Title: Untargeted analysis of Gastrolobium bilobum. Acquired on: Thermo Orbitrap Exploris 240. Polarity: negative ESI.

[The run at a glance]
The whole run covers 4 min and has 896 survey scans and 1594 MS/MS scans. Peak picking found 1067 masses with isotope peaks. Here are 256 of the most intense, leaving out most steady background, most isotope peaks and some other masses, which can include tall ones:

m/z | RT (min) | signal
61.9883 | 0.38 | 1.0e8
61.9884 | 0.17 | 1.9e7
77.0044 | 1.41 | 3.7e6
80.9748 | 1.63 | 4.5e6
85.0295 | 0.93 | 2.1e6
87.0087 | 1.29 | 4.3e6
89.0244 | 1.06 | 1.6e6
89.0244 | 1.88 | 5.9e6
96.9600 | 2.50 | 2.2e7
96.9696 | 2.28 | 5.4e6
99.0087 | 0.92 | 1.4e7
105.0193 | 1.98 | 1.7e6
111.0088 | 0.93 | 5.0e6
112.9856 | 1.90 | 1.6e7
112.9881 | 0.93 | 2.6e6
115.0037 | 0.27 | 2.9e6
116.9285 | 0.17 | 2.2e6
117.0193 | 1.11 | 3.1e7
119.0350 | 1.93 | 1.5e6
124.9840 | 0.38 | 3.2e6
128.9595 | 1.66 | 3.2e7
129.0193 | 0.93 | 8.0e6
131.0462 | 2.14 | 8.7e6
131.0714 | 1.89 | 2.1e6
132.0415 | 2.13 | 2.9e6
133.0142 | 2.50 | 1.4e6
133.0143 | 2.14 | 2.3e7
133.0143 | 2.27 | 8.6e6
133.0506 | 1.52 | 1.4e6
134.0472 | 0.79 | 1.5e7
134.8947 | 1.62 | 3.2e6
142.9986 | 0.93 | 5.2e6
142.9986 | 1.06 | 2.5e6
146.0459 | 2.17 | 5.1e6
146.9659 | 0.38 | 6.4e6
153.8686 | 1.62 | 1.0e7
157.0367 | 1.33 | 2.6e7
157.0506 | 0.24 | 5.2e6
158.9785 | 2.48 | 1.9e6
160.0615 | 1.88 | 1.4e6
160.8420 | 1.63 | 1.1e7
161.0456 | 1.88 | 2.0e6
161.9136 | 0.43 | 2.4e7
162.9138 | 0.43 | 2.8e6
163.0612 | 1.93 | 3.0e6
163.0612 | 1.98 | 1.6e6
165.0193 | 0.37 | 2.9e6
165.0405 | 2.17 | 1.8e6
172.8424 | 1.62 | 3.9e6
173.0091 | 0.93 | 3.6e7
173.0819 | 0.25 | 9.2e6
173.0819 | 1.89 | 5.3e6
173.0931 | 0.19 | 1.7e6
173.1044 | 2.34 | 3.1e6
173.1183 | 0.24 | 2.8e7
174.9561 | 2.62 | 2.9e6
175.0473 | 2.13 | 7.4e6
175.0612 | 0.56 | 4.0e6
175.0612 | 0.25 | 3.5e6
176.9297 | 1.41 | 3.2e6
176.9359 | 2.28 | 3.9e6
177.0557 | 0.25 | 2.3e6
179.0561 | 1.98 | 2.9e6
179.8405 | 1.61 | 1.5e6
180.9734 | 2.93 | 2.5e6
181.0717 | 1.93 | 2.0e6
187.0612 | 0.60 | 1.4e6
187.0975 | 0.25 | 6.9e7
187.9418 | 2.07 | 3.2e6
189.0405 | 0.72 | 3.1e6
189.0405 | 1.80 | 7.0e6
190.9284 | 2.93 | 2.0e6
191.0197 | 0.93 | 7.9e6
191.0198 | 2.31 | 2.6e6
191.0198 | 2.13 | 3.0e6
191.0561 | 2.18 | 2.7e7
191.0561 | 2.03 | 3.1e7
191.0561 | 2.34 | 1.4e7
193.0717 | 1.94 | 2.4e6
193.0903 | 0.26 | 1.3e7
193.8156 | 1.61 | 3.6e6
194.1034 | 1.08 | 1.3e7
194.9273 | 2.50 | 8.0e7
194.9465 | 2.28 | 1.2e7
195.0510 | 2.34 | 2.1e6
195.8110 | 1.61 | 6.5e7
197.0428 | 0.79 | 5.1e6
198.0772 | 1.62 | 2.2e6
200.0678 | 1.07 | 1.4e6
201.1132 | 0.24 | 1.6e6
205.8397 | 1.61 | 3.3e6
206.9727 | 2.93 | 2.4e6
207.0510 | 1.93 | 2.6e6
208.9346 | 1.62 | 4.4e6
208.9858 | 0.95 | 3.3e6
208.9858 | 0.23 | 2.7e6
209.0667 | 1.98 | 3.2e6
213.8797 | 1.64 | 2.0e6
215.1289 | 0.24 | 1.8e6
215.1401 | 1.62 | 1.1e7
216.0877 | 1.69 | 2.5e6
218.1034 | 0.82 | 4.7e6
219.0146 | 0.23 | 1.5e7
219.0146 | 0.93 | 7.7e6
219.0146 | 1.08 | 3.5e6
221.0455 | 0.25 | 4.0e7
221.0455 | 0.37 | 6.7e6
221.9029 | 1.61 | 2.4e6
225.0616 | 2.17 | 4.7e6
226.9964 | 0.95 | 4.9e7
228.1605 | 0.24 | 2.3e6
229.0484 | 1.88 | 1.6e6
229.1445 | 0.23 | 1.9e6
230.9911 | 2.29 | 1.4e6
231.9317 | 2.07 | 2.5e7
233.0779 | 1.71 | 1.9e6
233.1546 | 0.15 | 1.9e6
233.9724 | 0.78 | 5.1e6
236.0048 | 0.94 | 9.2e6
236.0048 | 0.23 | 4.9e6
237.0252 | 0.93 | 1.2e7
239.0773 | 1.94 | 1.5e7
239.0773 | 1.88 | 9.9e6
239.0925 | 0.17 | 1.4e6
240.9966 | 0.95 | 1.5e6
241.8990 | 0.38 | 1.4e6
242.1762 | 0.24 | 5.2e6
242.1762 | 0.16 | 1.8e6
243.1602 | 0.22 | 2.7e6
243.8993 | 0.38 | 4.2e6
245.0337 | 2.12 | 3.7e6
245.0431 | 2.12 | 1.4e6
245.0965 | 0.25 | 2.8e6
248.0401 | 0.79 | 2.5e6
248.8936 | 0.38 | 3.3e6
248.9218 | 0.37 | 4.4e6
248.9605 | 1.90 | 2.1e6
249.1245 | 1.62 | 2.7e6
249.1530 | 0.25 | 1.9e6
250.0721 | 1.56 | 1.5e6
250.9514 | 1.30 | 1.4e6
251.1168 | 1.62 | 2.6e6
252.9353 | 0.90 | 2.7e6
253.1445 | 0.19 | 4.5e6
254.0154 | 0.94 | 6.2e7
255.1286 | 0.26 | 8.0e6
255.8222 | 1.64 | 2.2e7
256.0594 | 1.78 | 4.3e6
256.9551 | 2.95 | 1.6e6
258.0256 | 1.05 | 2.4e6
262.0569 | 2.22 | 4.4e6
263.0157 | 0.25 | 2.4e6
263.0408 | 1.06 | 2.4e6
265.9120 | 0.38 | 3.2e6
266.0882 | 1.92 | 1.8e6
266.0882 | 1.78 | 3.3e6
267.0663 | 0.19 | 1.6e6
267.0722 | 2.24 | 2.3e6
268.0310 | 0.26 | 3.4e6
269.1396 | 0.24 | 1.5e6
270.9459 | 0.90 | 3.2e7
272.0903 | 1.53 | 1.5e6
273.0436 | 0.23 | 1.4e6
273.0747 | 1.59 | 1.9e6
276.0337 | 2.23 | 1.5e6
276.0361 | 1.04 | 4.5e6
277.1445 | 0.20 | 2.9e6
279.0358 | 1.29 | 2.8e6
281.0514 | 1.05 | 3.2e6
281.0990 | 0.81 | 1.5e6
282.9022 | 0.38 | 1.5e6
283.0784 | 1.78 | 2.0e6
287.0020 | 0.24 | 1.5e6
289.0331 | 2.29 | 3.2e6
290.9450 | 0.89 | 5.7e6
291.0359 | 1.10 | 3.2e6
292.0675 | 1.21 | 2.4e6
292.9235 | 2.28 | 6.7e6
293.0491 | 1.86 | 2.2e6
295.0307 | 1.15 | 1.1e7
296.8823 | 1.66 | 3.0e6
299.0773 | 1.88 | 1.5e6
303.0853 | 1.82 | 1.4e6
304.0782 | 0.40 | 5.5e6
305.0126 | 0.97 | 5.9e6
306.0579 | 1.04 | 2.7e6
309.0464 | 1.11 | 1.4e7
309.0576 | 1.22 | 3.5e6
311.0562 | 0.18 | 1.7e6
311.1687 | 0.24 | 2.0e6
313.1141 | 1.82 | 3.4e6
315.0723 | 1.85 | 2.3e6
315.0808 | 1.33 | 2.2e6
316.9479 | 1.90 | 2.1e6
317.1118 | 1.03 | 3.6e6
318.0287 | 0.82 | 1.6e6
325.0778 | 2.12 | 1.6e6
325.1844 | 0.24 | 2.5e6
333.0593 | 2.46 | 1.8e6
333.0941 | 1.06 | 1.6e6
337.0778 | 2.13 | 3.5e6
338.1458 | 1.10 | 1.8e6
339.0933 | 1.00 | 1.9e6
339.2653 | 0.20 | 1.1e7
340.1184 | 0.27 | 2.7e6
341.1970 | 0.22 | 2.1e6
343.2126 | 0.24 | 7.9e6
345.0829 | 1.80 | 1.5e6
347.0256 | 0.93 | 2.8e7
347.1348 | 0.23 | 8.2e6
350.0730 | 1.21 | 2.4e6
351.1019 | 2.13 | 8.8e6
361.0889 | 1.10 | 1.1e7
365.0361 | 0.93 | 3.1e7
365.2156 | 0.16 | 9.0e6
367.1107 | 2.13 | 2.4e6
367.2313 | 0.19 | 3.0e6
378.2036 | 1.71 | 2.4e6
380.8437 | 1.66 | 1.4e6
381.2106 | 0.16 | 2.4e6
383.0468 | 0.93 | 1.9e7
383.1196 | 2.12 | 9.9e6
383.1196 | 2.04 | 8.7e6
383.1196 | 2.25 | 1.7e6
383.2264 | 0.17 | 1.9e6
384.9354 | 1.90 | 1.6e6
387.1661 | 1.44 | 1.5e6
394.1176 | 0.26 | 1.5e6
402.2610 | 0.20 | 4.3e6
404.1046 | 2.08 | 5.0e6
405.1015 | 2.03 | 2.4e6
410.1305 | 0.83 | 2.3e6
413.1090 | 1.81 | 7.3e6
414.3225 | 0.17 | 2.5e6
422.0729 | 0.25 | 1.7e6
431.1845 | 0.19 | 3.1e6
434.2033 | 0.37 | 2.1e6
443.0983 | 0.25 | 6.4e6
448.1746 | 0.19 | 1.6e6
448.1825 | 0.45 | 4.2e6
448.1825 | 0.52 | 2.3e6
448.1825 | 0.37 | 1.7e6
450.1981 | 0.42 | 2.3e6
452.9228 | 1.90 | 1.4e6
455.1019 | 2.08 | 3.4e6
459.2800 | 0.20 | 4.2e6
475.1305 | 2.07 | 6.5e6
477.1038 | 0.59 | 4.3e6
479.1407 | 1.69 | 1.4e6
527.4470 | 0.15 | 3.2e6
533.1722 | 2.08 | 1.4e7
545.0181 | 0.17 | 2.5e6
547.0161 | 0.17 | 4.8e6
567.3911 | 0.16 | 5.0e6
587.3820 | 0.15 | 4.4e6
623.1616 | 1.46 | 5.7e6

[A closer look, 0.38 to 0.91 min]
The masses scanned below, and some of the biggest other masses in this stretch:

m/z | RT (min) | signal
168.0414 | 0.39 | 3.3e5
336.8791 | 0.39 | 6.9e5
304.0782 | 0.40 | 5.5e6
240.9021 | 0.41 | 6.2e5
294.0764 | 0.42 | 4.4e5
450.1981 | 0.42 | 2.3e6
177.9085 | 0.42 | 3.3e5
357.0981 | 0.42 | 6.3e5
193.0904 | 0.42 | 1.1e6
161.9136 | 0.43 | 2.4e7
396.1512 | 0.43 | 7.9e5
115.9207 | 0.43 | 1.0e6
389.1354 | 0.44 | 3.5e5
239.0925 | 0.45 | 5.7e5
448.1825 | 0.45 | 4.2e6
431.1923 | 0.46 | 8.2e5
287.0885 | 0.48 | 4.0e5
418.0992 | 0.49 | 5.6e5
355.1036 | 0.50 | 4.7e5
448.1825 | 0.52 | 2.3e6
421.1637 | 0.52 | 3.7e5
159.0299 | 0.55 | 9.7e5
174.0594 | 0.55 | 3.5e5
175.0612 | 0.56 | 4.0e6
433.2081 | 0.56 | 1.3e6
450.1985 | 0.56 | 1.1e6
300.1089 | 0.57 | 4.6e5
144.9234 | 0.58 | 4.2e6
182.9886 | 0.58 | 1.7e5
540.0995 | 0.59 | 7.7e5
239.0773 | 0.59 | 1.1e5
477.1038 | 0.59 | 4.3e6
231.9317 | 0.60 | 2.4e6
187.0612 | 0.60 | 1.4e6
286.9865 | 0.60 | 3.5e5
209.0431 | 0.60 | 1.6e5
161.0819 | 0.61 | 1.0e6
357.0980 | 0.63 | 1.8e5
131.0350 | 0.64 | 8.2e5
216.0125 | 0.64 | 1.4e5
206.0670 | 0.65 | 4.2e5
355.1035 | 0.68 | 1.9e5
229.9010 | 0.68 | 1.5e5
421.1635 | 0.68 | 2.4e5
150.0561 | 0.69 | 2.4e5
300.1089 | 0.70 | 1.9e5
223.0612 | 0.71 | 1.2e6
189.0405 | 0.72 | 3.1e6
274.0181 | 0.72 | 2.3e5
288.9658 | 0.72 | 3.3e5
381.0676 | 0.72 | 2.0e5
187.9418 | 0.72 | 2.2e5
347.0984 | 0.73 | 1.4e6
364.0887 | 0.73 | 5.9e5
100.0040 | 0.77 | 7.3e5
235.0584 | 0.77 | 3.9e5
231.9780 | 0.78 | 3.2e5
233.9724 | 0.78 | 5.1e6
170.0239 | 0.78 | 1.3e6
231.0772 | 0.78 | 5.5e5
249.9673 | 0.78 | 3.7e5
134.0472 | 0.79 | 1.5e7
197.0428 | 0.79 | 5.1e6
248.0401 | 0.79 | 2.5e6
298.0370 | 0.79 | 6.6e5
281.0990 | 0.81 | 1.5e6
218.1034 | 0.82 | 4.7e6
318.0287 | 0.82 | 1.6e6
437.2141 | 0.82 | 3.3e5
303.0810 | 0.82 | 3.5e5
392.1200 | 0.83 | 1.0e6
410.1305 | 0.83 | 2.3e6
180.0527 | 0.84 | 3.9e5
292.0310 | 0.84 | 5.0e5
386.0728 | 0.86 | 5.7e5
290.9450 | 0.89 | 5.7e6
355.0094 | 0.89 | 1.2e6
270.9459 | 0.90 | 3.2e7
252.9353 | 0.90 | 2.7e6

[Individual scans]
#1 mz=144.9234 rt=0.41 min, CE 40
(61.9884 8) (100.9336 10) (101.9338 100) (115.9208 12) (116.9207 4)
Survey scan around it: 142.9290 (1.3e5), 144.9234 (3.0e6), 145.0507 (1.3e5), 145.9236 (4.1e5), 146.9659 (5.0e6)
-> Reads as inorganic or metal-containing ion. Confidence 0.80.

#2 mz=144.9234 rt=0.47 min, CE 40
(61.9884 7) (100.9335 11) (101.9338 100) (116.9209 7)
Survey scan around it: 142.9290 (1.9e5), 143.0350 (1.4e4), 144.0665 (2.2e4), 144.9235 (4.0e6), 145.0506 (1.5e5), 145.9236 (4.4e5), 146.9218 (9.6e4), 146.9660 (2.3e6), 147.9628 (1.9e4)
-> Reads as inorganic or metal-containing ion. Confidence 0.80.

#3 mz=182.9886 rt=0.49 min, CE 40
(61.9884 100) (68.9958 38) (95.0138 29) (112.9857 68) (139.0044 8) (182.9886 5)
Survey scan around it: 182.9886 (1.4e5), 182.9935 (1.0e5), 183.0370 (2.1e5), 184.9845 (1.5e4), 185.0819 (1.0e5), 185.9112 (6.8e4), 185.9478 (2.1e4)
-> Ion formula probably C3HF6O2-. This ion alone may not settle the call. Some main peaks are unassigned, so the spectrum may be mixed. The spectrum may be mixed.

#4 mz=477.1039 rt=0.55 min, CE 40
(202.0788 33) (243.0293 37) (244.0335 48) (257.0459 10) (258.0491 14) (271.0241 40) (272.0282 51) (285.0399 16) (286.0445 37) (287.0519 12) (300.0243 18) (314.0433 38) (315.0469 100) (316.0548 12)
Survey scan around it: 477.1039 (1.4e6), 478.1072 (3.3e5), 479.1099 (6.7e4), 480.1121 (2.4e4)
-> Ion formula C22H21O12-; adduct and structure open.

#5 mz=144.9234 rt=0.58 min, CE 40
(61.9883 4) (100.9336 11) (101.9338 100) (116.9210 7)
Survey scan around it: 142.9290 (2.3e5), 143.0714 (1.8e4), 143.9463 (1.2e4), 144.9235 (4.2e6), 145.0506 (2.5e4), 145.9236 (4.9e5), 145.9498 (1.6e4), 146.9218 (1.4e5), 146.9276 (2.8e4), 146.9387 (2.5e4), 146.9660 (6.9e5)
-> Reads as inorganic or metal-containing ion. Confidence 0.80.

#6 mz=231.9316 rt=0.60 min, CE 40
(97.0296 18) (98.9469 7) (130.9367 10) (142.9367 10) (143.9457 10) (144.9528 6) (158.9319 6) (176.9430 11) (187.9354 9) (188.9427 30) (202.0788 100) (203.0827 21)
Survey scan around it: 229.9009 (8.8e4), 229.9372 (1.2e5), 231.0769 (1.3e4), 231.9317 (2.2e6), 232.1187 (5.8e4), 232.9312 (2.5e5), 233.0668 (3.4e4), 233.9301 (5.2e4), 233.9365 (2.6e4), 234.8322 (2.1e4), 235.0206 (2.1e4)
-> Reads as inorganic or metal-containing ion. Confidence 0.80.

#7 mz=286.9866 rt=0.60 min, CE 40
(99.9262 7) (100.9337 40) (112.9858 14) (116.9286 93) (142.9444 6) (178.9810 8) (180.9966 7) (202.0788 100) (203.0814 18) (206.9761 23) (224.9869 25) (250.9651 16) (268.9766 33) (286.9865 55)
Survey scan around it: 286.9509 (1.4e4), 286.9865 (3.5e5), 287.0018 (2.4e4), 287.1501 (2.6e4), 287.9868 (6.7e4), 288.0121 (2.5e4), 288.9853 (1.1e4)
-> Precursor loses H2O to 268.9766, 2 H2O to 250.9651.

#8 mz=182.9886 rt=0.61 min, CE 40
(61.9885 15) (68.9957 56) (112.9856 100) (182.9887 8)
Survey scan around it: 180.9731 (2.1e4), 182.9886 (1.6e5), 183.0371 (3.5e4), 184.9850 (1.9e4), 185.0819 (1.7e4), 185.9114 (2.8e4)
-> Ion formula C3HF6O2-; adduct and structure open. Confidence 0.99. Likely class: Organooxygen compounds.
Annotated peaks:
- m/z 182.9887 precursor
- m/z 112.9856 C2F3O2- (loss of CHF3)
- m/z 68.9957 CF3- (loss of C2HF3O2)

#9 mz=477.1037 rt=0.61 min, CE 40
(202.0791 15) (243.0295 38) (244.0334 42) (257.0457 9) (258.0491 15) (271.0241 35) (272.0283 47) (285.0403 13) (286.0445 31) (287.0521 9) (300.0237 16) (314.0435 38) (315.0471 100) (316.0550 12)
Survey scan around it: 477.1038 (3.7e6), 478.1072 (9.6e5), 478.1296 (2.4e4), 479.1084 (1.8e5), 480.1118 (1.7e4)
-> Ion formula C22H21O12-; adduct and structure open. This scan alone may not settle the call. Some main peaks are unassigned, so the spectrum may be mixed.

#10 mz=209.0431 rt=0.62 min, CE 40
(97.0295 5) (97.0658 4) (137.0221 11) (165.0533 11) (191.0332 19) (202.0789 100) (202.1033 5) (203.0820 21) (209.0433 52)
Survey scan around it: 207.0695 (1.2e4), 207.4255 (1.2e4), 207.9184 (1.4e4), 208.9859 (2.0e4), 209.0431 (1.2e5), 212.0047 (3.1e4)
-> Ion formula C8H10NaO5-; adduct and structure open. This ion alone may not settle the call. Some main peaks are unassigned, so the spectrum may be mixed.

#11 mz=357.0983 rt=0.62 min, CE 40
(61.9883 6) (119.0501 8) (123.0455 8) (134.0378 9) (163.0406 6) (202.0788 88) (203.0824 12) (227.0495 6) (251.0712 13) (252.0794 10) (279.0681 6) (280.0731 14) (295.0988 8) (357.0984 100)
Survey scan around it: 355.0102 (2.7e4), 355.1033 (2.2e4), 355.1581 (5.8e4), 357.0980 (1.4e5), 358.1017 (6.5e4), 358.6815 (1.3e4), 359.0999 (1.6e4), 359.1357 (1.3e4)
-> Likely formula C19H18O7 ([M-H]-, ion C19H17O7-). Confidence 0.73.
Annotated peaks:
- m/z 357.0984 precursor
- m/z 252.0794 C16H12O3-•
- m/z 251.0712 C16H11O3- (loss of C3H6O4)
- m/z 163.0406 C9H7O3- (loss of C10H10O4)
- m/z 123.0455 C7H7O2-
- m/z 119.0501 C8H7O-

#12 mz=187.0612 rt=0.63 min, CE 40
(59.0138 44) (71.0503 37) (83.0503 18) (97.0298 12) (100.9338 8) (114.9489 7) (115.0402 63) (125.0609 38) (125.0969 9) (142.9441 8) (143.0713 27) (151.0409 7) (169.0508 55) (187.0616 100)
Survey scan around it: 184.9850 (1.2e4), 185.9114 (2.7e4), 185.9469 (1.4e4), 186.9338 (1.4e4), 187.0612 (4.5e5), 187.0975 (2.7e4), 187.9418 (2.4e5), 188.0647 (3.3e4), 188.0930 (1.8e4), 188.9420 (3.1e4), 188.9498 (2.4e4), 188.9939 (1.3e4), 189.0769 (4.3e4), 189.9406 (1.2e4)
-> Likely formula C8H12O5 ([M-H]-, ion C8H11O5-). Confidence 0.98. Likely class: Keto acids and derivatives.
Possible structures for C8H12O5 [M-H]- (probability):
- 4-formylheptanedioic acid, O=CC(CCC(=O)O)CCC(=O)O (0.11)
- 3-acetylhexanedioic acid, CC(=O)C(CCC(=O)O)CC(=O)O (0.07)
- 4-oxooctanedioic acid, O=C(O)CCCC(=O)CCC(=O)O (in silico) (0.03)
- none of these (0.79)
Annotated peaks:
- m/z 187.0616 precursor
- m/z 169.0508 C8H9O4- (loss of H2O)
- m/z 151.0409 C8H7O3- (loss of 2 H2O)
- m/z 143.0713 C7H11O3- (loss of CO2)
- m/z 125.0609 C7H9O2- (loss of CH2O3)
- m/z 115.0402 C5H7O3- (loss of C3H4O2)
- m/z 97.0298 C5H5O2- (loss of C3H6O3)
- m/z 83.0503 C5H7O- (loss of C3H4O4)
- m/z 71.0503 C4H7O- (loss of C4H4O4)
- m/z 59.0138 C2H3O2- (loss of C6H8O3)

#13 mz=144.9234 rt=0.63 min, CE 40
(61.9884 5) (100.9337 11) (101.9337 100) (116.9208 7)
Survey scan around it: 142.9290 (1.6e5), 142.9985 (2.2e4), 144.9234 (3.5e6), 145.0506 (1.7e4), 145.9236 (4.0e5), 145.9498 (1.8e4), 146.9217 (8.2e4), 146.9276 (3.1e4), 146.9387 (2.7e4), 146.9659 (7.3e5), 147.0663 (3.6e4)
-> Reads as inorganic or metal-containing ion. Confidence 0.80.

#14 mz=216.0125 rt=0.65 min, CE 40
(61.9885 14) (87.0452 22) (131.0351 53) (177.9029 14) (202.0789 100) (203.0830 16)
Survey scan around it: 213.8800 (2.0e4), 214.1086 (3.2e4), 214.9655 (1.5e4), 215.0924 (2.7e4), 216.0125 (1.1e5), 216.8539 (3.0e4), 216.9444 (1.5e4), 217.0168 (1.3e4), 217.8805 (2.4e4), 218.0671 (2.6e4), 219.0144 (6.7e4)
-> No annotation.

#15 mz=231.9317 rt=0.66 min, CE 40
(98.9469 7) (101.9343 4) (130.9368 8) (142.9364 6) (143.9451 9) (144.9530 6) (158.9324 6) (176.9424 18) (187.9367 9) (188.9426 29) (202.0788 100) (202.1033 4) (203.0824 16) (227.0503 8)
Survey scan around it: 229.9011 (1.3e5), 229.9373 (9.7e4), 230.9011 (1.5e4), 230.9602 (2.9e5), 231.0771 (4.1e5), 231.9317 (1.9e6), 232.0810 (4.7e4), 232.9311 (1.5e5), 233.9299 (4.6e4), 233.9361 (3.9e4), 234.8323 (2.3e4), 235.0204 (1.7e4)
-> Reads as inorganic or metal-containing ion. Confidence 0.80.

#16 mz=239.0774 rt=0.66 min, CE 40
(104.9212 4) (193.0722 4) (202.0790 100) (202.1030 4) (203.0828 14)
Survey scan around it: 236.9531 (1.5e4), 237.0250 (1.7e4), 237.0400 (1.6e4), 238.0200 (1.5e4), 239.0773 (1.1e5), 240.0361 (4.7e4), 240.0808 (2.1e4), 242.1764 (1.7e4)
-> Ion formula probably C8H15O8-. Some main peaks are unassigned, so the spectrum may be mixed.

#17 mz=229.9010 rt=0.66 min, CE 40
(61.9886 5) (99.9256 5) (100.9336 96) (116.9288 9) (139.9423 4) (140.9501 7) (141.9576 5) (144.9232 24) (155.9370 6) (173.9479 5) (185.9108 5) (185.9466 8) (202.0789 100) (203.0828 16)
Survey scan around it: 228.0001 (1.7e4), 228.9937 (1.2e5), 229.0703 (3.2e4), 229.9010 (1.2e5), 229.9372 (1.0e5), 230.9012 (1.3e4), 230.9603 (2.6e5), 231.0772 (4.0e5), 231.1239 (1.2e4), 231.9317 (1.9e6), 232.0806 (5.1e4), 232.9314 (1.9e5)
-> Reads as inorganic or metal-containing ion. Confidence 0.80.

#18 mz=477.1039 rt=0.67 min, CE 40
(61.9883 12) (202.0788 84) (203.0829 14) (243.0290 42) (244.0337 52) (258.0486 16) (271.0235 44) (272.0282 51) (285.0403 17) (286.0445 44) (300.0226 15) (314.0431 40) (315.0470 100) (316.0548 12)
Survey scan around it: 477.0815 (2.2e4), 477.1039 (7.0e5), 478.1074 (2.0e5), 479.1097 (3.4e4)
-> Ion formula C22H21O12-; adduct and structure open.

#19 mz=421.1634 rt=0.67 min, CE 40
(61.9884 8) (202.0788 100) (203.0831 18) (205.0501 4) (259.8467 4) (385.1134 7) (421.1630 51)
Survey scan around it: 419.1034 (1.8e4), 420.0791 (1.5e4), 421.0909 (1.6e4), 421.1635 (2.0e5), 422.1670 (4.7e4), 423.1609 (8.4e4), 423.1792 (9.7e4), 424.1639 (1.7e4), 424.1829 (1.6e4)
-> No confident match or formula.

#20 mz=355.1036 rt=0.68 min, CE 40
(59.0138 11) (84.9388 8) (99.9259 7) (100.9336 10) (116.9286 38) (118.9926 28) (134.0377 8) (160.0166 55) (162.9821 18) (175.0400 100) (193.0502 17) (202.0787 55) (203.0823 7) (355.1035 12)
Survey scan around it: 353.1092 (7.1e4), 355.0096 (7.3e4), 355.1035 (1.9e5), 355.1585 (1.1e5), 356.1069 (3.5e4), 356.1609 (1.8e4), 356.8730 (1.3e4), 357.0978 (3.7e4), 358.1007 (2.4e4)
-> Likely formula C16H20O9 ([M-H]-, ion C16H19O9-). Confidence 0.83. Likely class: Cinnamic acids and derivatives.
Possible structures for C16H20O9 [M-H]- (probability):
- COc1cc(C=CC(=O)OC(C=O)C(O)C(O)C(O)CO)ccc1O (0.10)
- HY-N2723, COc1cc(C=CC(=O)OCC2OC(O)C(O)C(O)C2O)ccc1O (0.09)
- 6-O-Feruloylglucose, COc1cc(C=CC(=O)OCC(O)C(O)C(O)C(O)C=O)ccc1O (0.04)
- none of these (0.77)
Annotated peaks:
- m/z 355.1035 precursor
- m/z 193.0502 C10H9O4- (loss of C6H10O5)
- m/z 175.0400 C10H7O3- (loss of C6H12O6)
- m/z 59.0138 C2H3O2-

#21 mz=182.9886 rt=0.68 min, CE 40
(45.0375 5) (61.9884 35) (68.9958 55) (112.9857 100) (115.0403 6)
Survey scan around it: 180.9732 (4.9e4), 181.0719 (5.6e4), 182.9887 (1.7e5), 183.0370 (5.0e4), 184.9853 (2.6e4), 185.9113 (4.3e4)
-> Ion formula C3HF6O2-; adduct and structure open. Confidence 0.99. Likely class: Organooxygen compounds.
Annotated peaks:
- m/z 112.9857 C2F3O2- (loss of CHF3)
- m/z 68.9958 CF3- (loss of C2HF3O2)

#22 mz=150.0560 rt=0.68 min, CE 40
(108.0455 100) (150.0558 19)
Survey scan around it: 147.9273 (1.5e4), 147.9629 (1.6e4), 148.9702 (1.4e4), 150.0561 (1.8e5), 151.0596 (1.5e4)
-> Likely formula C8H9NO2 ([M-H]-, ion C8H8NO2-). Confidence 0.98.
Possible structures for C8H9NO2 [M-H]- (probability):
- 2-Acetamidophenol, CC(=O)Nc1ccccc1O (0.10)
- none of these (0.90)
Annotated peaks:
- m/z 150.0558 precursor
- m/z 108.0455 C6H6NO- (loss of C2H2O)

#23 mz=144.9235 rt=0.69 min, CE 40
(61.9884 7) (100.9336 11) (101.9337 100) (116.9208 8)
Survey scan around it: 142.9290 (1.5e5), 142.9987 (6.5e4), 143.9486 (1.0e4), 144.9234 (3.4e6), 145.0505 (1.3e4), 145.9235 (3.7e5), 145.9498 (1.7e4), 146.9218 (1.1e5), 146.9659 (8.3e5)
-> Reads as inorganic or metal-containing ion. Confidence 0.80.

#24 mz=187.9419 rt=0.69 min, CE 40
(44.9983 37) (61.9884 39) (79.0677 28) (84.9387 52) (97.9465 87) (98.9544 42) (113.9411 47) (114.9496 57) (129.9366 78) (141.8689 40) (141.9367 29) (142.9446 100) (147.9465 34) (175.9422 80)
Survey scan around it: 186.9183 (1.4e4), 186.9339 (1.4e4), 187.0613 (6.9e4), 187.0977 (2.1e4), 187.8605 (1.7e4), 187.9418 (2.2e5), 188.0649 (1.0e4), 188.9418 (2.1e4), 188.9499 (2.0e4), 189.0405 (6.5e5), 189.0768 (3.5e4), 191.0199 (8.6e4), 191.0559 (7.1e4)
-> Reads as inorganic or metal-containing ion. Confidence 0.80.

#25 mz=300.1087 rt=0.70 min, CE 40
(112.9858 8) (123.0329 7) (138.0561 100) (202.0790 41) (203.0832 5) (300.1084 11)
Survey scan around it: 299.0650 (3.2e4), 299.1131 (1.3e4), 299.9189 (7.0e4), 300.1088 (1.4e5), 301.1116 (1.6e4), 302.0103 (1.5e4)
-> Precursor loses C6H10O5 to 138.0561.

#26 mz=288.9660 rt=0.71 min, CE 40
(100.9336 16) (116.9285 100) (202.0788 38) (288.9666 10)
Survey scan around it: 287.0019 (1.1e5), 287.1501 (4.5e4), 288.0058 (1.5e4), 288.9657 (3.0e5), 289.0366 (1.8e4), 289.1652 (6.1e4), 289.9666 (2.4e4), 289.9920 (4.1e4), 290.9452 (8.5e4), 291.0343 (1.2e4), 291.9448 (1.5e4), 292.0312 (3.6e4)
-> Reads as inorganic or metal-containing ion. Confidence 0.65.

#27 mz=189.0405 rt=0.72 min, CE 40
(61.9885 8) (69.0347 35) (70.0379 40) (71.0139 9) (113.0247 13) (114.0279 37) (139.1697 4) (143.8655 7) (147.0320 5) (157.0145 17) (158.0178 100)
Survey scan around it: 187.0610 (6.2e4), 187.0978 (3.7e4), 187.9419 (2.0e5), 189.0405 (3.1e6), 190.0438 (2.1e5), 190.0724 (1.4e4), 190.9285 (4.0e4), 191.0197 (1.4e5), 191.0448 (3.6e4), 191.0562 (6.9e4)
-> Likely formula C7H10O6 ([M-H]-, ion C7H9O6-). Some main peaks are unassigned, so the spectrum may be mixed.

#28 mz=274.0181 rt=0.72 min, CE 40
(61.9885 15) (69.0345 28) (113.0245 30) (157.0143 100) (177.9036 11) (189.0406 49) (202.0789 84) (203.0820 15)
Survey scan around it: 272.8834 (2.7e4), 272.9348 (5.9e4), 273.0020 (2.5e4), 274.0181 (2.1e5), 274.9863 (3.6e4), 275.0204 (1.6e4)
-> Unassigned.

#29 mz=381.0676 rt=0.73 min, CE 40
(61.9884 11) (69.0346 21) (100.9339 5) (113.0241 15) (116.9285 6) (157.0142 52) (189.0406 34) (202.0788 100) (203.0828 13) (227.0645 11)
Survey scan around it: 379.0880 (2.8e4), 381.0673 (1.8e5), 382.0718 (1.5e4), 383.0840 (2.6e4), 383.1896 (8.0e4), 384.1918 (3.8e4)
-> Unassigned.

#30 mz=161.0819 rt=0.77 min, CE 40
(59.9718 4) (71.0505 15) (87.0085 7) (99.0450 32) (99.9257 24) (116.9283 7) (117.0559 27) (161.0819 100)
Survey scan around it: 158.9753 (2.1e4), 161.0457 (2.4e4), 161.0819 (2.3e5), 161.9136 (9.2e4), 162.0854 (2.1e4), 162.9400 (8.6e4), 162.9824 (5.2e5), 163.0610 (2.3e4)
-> Likely formula C7H14O4 ([M-H]-, ion C7H13O4-). Confidence 0.73.
Possible structures for C7H14O4 [M-H]- (probability):
- CC(O)C(C)C(C)(O)C(=O)O (in silico) (0.12)
- Trachelanthic acid, CC(C)C(O)(C(=O)O)C(C)O (0.12)
- 2-hydroxy-2-(1-hydroxyethyl)pentanoic acid, CCCC(O)(C(=O)O)C(C)O (0.05)
- none of these (0.71)
Annotated peaks:
- m/z 161.0819 precursor
- m/z 117.0559 C5H9O3- (loss of C2H4O)
- m/z 99.0450 C5H7O2- (loss of C2H6O2)
- m/z 87.0085 C3H3O3- (loss of C4H10O)
- m/z 71.0505 C4H7O- (loss of C3H6O3)

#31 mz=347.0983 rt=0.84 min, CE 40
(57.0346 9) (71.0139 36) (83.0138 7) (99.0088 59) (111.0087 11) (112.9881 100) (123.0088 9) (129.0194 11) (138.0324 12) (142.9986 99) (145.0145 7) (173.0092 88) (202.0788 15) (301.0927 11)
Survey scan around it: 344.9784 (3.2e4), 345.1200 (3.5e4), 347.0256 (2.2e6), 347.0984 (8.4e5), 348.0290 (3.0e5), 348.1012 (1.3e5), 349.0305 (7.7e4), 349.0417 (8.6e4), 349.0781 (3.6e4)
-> Ion formula C14H19O10-; adduct and structure open. Confidence 1.00. Likely class: Organooxygen compounds.
Annotated peaks:
- m/z 301.0927 C13H17O8- (loss of CH2O2)
- m/z 173.0092 C6H5O6- (loss of C8H14O4)
- m/z 145.0145 C5H5O5-
- m/z 142.9986 C5H3O5-
- m/z 138.0324 C7H6O3-•
- m/z 129.0194 C5H5O4-
- m/z 112.9881 C4HO4-
- m/z 111.0087 C5H3O3-
- m/z 99.0088 C4H3O3-
- m/z 83.0138 C4H3O2-
- m/z 71.0139 C3H3O2-
- m/z 57.0346 C3H5O-

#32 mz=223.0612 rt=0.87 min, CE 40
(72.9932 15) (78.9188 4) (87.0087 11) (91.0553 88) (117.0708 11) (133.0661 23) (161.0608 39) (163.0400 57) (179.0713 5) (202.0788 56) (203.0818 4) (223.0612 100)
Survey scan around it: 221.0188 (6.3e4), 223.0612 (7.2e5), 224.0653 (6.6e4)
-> Ion formula C11H11O5-; adduct and structure open. Confidence 1.00.
Annotated peaks:
- m/z 223.0612 precursor
- m/z 179.0713 C10H11O3- (loss of CO2)
- m/z 163.0400 C9H7O3- (loss of C2H4O2)
- m/z 161.0608 C10H9O2- (loss of CH2O3)
- m/z 133.0661 C9H9O- (loss of C2H2O4)
- m/z 117.0708 C9H9- (loss of C2H2O5)
- m/z 91.0553 C7H7- (loss of C4H4O5)
- m/z 87.0087 C3H3O3- (loss of C8H8O2)
- m/z 72.9932 C2HO3- (loss of C9H10O2)

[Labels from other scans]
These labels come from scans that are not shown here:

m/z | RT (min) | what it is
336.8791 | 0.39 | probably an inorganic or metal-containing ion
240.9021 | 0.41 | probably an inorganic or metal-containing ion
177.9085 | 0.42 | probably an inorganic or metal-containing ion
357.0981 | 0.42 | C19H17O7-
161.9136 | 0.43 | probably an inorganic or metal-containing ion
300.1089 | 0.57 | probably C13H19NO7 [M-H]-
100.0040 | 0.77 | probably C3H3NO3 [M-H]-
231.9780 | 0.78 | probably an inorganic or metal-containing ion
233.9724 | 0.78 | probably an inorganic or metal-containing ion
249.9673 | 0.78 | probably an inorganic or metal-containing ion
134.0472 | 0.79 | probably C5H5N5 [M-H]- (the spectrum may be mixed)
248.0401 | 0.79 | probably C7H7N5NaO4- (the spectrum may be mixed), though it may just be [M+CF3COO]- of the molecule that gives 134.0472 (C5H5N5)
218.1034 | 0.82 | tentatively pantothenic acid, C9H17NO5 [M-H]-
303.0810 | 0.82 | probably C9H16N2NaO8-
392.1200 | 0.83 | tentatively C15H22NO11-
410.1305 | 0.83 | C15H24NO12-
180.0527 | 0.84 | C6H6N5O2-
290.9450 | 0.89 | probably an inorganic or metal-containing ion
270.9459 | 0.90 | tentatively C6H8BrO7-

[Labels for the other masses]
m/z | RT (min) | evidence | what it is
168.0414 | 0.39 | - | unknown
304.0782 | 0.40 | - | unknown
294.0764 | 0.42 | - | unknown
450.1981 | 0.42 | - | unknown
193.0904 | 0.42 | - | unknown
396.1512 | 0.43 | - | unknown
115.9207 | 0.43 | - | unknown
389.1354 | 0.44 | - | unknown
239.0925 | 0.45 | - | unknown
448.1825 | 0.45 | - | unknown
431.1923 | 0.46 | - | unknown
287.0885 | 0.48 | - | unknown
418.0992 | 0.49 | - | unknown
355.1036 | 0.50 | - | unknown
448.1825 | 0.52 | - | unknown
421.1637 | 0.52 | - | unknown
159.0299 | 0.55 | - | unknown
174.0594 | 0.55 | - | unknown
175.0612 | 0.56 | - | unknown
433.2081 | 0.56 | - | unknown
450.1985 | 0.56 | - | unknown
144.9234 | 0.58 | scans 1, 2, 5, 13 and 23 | probably an inorganic or metal-containing ion
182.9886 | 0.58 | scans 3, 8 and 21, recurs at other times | tentatively C3HF6O2- (the spectrum may be mixed) (perhaps background, or a peak's tail)
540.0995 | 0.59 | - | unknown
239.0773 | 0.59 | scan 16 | tentatively C8H15O8- (the spectrum may be mixed)
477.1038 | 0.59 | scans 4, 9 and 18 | probably C22H21O12-
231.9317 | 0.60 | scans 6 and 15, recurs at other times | probably an inorganic or metal-containing ion (perhaps background, or a peak's tail)
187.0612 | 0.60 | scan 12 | probably C8H12O5 [M-H]-
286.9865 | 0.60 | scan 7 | unknown
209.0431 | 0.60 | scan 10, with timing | probably [M+Na-2H]- of the molecule that gives 187.0612 (C8H12O5)
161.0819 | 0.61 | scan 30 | probably C7H14O4 [M-H]-
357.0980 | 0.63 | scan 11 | probably C19H18O7 [M-H]-
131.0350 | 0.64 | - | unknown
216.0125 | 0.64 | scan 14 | unknown
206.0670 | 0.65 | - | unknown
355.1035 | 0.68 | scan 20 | probably C16H20O9 [M-H]-
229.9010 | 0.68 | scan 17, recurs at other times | probably an inorganic or metal-containing ion (perhaps background, or a peak's tail)
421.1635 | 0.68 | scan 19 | unknown
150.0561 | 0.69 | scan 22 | probably C8H9NO2 [M-H]-
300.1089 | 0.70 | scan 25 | unknown
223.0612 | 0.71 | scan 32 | C11H11O5-
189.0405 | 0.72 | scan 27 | probably C7H10O6 [M-H]- (the spectrum may be mixed)
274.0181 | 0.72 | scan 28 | unknown
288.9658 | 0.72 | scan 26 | probably an inorganic or metal-containing ion
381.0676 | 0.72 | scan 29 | unknown
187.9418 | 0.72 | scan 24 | probably an inorganic or metal-containing ion
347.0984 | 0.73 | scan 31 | C14H19O10-
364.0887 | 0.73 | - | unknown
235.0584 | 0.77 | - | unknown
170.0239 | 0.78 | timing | probably [M+Cl]- of the molecule that gives 134.0472 (C5H5N5)
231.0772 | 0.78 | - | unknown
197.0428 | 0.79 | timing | probably [M+NO3]- of the molecule that gives 134.0472 (C5H5N5)
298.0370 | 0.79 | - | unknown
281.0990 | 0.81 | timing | probably [M+NO3]- of the molecule that gives 218.1034 (tentatively pantothenic acid)
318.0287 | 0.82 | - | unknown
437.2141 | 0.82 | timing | probably [2M-H]- of the molecule that gives 218.1034 (tentatively pantothenic acid)
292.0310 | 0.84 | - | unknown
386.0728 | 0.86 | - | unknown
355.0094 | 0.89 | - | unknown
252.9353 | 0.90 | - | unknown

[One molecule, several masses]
- At 0.60 min, 2 masses probably come from one molecule, C8H12O5: 187.0612 [M-H]- and 209.0431 [M+Na-2H]-.
- At 0.79 min, 3 masses probably come from one molecule, C5H5N5: 134.0472 [M-H]-, 170.0239 [M+Cl]- and 197.0428 [M+NO3]-.
- At 0.82 min, 3 masses probably come from one molecule, tentatively pantothenic acid (C9H17NO5): 218.1034 [M-H]-, 281.0990 [M+NO3]- and 437.2141 [2M-H]-.